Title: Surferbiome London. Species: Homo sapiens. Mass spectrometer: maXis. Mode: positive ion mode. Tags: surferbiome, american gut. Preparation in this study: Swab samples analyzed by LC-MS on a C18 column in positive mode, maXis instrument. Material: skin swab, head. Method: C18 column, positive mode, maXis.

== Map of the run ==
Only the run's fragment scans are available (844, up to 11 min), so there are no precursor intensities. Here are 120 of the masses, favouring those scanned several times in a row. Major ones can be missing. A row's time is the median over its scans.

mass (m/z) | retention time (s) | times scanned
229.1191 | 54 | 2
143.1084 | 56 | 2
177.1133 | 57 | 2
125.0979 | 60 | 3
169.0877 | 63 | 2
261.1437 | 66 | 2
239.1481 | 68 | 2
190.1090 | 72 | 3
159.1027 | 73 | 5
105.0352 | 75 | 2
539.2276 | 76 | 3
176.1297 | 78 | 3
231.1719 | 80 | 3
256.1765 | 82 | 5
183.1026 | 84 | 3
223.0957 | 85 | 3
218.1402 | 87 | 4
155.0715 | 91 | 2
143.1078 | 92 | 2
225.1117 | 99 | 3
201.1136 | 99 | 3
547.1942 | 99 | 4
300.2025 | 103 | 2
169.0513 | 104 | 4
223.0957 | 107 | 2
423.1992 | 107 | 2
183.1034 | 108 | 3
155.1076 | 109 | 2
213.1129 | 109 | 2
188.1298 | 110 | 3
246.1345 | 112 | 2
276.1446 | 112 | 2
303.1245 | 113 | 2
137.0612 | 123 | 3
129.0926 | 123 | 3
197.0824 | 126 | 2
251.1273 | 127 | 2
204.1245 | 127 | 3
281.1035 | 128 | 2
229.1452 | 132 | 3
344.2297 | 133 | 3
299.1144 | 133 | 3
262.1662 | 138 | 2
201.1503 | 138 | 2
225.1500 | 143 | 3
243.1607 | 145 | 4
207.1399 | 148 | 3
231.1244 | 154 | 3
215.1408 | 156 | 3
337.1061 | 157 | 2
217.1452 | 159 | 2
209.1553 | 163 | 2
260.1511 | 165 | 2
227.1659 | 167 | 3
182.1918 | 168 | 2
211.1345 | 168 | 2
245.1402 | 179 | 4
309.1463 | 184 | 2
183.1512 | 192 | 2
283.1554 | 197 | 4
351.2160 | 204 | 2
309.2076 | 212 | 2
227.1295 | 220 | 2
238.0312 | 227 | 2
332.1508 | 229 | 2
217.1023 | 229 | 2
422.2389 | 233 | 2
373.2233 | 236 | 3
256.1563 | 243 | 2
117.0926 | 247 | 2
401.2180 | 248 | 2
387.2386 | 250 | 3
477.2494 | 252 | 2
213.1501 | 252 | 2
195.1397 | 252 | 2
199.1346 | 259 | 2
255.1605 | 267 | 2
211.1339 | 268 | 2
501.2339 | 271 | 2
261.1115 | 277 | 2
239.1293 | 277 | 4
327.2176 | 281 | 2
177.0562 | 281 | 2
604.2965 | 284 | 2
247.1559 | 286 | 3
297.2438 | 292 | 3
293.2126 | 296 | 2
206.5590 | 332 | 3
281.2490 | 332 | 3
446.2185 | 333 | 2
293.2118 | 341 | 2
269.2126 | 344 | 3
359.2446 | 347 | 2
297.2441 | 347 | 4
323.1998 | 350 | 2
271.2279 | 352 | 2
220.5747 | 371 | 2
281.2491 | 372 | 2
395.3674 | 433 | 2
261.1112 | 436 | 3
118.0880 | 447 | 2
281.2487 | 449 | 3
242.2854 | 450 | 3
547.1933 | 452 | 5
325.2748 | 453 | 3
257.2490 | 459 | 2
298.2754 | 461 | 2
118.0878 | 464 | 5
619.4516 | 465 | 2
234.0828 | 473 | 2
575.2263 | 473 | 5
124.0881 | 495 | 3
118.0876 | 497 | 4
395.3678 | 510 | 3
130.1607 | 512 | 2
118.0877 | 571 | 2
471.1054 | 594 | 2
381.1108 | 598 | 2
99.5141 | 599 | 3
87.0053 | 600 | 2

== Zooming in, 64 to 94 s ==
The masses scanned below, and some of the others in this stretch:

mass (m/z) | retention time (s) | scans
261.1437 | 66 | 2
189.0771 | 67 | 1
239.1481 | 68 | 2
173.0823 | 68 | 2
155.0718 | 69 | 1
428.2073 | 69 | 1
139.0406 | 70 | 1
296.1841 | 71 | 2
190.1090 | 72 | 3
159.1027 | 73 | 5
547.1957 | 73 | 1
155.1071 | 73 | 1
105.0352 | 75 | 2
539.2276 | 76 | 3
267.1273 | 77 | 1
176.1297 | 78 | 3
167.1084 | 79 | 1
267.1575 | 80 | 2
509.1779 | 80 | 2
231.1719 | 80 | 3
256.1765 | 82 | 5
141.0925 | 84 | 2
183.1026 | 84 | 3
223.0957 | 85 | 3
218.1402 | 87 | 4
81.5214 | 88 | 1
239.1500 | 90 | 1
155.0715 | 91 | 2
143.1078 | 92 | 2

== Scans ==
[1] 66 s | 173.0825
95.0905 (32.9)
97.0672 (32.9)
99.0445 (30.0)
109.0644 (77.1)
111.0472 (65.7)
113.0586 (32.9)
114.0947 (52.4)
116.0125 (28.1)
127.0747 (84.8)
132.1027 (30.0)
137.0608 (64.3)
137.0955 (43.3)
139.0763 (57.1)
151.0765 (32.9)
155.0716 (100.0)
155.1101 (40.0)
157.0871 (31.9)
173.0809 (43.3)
Neutral losses: H2O to 155.0716, 2 H2O to 137.0608. By mass alone: 99.0445 C5H7O2+. No confident formula. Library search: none.

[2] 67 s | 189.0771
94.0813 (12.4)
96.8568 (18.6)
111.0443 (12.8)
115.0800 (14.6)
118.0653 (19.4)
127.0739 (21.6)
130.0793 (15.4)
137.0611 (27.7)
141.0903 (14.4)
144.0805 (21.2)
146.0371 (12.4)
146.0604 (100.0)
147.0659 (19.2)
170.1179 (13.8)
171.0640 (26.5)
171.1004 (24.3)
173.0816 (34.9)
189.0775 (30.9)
Best ion formula, uncertain: C8H13O5+. The call may need more than this one scan.

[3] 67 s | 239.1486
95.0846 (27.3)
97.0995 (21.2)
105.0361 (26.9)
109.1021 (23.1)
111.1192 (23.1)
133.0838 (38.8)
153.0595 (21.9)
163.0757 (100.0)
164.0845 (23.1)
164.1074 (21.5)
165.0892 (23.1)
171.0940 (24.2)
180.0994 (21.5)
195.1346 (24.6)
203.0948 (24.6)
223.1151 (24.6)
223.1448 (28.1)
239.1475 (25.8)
No confident formula. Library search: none.

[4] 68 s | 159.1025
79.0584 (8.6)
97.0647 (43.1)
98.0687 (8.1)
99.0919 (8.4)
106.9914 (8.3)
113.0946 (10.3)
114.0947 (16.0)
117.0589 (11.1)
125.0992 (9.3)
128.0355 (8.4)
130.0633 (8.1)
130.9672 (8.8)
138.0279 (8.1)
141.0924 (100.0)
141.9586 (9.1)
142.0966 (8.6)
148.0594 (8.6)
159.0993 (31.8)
Best ion formula, uncertain: C8H15O3+. A better scan would help confirm this.

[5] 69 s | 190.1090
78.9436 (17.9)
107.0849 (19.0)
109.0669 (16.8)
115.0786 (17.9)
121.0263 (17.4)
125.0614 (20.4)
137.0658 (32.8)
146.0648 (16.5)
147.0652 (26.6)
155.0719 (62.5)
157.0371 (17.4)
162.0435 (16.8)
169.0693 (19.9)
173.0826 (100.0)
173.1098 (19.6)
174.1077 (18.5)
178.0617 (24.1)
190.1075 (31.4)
Neutral losses: NH3 to 173.0826, H2O + NH3 to 155.0719. No confident formula. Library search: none.

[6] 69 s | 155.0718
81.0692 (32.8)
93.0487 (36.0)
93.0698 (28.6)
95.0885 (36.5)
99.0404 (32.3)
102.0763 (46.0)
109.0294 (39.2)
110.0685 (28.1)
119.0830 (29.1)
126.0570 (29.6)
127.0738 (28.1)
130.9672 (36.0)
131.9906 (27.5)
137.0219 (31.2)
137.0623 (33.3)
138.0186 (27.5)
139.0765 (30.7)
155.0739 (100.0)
Neutral losses: C2H6O to 109.0294. By mass alone: 93.0698 C7H9+. No confident formula. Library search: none.

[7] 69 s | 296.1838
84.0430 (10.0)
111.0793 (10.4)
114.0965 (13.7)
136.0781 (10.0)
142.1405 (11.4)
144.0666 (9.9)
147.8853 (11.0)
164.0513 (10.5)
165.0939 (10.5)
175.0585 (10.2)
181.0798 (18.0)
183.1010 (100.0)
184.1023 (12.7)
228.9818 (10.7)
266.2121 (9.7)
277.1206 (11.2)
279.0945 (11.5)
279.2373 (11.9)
Best ion formula, uncertain: C14H27NNaO4+. A better scan would help confirm this. Much of the strong signal is not assigned to this ion.

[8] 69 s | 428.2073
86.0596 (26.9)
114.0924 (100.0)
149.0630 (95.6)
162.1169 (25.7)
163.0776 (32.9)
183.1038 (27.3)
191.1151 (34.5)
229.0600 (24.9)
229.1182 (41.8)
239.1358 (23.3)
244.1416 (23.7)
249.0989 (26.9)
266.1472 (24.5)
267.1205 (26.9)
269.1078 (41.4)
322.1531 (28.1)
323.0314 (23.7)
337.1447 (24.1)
Best ion formula, uncertain: C24H30NO6+. A better scan would help confirm this.

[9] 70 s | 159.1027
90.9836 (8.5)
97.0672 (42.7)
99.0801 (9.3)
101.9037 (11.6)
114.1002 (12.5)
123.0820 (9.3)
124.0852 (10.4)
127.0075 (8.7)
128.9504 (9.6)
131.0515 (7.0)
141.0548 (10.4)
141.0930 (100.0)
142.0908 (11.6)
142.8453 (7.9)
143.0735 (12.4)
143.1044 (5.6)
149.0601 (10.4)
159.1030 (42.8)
Best ion formula, uncertain: C8H15O3+. A better scan would help confirm this.

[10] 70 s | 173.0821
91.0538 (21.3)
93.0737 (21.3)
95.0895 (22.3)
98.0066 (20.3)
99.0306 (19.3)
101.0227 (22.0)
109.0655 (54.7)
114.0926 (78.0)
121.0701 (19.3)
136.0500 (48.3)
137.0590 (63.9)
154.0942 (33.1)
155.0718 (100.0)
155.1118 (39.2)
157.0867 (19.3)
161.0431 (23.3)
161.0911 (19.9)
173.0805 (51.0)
Best ion formula, uncertain: C8H13O4+. A better scan would help confirm this. Much of the strong signal is not assigned to this ion.

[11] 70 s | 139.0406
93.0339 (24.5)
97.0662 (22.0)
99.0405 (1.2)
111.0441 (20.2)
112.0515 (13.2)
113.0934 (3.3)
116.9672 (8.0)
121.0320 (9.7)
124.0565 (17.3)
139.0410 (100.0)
Neutral losses: CO to 111.0441, CH2O2 to 93.0339. By mass alone: 111.0441 C6H7O2+, 93.0339 C6H5O+. No confident formula. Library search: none.

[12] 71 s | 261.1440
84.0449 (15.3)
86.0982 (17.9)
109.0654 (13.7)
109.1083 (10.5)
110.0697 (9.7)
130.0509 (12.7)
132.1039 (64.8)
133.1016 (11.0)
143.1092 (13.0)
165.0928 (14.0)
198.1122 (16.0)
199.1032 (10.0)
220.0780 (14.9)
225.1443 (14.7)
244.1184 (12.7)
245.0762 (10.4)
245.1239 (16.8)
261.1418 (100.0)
Best ion formula, uncertain: C11H21N2O5+.

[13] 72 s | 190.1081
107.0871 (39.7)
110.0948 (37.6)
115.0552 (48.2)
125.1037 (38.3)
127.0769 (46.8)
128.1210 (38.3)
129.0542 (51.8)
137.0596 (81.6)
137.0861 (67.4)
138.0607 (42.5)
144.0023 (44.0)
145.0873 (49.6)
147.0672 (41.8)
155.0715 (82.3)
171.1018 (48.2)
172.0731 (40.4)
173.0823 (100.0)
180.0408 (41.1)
Best ion formula, uncertain: C8H16NO4+. Much of the strong signal is not assigned to this ion.

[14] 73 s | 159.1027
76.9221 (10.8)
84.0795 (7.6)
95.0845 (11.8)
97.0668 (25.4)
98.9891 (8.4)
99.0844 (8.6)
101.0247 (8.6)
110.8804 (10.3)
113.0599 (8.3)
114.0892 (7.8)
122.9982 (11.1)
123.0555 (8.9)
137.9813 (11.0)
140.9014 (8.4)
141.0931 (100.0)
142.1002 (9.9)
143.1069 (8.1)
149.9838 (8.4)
Best ion formula, uncertain: C8H15O3+. A better scan would help confirm this.

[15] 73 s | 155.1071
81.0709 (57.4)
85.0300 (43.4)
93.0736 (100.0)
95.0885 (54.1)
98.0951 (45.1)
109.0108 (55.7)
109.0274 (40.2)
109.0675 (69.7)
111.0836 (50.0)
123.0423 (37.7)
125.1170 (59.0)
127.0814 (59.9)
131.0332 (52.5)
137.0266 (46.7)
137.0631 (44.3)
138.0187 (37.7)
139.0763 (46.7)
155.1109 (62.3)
Best ion formula, uncertain: C9H15O2+. Much of the strong signal is not assigned to this ion.

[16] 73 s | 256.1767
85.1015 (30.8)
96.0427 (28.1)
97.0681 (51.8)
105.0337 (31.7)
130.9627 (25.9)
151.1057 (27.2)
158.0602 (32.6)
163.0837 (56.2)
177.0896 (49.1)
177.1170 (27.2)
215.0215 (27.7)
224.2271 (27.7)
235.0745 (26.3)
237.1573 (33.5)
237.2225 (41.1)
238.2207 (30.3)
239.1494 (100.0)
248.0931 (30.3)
Neutral losses: NH3 to 239.1494. No confident formula. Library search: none.

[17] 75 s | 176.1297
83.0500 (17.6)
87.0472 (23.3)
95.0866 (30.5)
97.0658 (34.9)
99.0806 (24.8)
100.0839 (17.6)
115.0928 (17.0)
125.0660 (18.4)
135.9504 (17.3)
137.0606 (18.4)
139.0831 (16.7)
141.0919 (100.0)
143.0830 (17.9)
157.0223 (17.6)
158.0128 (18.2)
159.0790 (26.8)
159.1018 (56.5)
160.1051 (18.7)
Neutral losses: NH3 to 159.1018, H2O + NH3 to 141.0919. By mass alone: 159.1018 C8H15O3+, 99.0806 C6H11O+. No confident formula. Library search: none.

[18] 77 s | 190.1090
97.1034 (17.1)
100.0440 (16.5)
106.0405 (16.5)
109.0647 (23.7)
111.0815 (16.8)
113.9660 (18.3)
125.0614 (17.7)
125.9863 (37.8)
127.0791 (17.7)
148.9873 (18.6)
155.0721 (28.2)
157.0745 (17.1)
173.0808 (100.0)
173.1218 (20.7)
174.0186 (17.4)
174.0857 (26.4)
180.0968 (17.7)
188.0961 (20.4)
Best ion formula, uncertain: C9H12N5+. Much of the strong signal is not assigned to this ion.

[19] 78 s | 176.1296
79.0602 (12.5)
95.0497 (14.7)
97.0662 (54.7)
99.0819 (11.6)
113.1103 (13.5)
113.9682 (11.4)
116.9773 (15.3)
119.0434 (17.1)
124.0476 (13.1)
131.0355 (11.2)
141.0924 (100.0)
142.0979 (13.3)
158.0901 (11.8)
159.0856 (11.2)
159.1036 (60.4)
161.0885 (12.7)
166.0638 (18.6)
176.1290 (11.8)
Neutral losses: H2O + NH3 to 141.0924. No confident formula. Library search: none.

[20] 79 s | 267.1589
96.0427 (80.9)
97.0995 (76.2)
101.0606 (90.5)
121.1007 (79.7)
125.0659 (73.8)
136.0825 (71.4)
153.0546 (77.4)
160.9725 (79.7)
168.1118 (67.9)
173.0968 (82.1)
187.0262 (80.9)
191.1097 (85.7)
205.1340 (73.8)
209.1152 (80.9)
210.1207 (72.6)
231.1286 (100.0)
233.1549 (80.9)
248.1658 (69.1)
Best ion formula, uncertain: C15H23O4+. Much of the strong signal is not assigned to this ion.

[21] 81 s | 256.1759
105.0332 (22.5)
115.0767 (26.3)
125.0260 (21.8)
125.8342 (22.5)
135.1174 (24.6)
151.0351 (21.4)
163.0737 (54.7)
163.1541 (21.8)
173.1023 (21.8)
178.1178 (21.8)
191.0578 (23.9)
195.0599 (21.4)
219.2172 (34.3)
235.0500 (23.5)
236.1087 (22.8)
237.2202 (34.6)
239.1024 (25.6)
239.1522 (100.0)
Best ion formula, uncertain: C10H26NO6+. A better scan would help confirm this. Much of the strong signal is not assigned to this ion.

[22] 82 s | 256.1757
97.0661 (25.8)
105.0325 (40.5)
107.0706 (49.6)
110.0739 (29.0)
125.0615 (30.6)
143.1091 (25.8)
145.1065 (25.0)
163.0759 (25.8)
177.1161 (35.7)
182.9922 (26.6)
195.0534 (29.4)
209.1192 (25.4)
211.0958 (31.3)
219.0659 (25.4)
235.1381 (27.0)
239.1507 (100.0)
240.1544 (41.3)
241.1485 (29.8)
The ion is C10H26NO6+. A better scan would help confirm this. Much of the strong signal is not assigned to this ion.

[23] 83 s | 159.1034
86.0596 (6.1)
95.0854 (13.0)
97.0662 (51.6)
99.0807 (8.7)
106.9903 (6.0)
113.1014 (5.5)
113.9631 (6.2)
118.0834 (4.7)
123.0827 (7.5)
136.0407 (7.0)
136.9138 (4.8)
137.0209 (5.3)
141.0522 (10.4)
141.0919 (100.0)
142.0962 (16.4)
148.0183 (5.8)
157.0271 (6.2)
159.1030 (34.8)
Neutral losses: H2O to 141.0919. By mass alone: 99.0807 C6H11O+, 95.0854 C7H11+. No confident formula. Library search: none.

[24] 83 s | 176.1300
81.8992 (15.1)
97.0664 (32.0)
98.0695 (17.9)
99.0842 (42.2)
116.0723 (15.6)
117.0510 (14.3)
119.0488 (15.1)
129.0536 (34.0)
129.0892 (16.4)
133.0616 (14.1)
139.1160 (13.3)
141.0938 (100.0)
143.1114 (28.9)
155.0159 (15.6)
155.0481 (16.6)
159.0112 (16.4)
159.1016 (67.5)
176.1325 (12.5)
Neutral losses: NH3 to 159.1016. By mass alone: 159.1016 C8H15O3+. No confident formula. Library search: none.

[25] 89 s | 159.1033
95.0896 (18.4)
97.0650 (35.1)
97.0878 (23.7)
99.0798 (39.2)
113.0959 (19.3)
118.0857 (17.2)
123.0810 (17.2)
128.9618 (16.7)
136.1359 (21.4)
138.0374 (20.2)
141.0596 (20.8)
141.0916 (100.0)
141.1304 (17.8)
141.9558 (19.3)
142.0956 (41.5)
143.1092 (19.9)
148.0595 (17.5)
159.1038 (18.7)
Neutral losses: H2O to 141.0916, 2 H2O to 123.0810. By mass alone: 113.0959 C7H13O+, 97.0650 C6H9O+. No confident formula. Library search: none.

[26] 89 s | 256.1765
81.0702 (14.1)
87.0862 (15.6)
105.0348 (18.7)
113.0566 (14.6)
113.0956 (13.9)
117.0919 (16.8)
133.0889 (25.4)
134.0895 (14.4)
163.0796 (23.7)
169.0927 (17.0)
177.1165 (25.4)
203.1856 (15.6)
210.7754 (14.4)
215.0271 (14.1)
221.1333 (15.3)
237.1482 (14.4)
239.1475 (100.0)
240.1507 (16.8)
Best ion formula, uncertain: C10H26NO6+. A better scan would help confirm this. Much of the strong signal is not assigned to this ion.

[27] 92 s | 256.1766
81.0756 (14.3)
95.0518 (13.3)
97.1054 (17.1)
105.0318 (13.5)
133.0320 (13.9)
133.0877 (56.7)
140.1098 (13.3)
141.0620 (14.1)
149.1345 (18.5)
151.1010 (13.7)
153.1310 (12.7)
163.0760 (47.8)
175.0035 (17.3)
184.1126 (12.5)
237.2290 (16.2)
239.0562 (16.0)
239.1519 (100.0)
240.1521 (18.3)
Best ion formula, uncertain: C10H26NO6+. A better scan would help confirm this. Much of the strong signal is not assigned to this ion.

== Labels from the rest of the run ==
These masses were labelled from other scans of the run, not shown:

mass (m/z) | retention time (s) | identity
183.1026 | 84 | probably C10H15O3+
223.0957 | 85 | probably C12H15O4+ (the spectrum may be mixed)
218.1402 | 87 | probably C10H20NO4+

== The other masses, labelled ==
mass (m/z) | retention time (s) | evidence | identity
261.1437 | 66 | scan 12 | tentatively C11H21N2O5+
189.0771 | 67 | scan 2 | tentatively C8H13O5+
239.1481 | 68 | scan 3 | unlabelled
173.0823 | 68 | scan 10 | tentatively C8H13O4+ (the spectrum may be mixed)
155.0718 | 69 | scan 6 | unlabelled
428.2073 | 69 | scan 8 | tentatively C24H30NO6+
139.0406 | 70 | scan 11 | unlabelled
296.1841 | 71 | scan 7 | tentatively C14H27NNaO4+ (the spectrum may be mixed)
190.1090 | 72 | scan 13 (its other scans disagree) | tentatively C8H16NO4+ (the spectrum may be mixed)
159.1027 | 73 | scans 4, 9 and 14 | tentatively C8H15O3+
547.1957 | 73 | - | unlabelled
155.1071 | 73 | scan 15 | tentatively C9H15O2+ (the spectrum may be mixed)
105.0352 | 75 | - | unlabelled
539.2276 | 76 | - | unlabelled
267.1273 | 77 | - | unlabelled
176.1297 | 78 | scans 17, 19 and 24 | unlabelled
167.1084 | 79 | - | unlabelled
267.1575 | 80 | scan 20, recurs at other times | tentatively C15H23O4+ (the spectrum may be mixed) (perhaps background, or a peak's tail)
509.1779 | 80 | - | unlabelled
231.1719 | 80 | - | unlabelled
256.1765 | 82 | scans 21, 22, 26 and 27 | tentatively C10H26NO6+ (the spectrum may be mixed)
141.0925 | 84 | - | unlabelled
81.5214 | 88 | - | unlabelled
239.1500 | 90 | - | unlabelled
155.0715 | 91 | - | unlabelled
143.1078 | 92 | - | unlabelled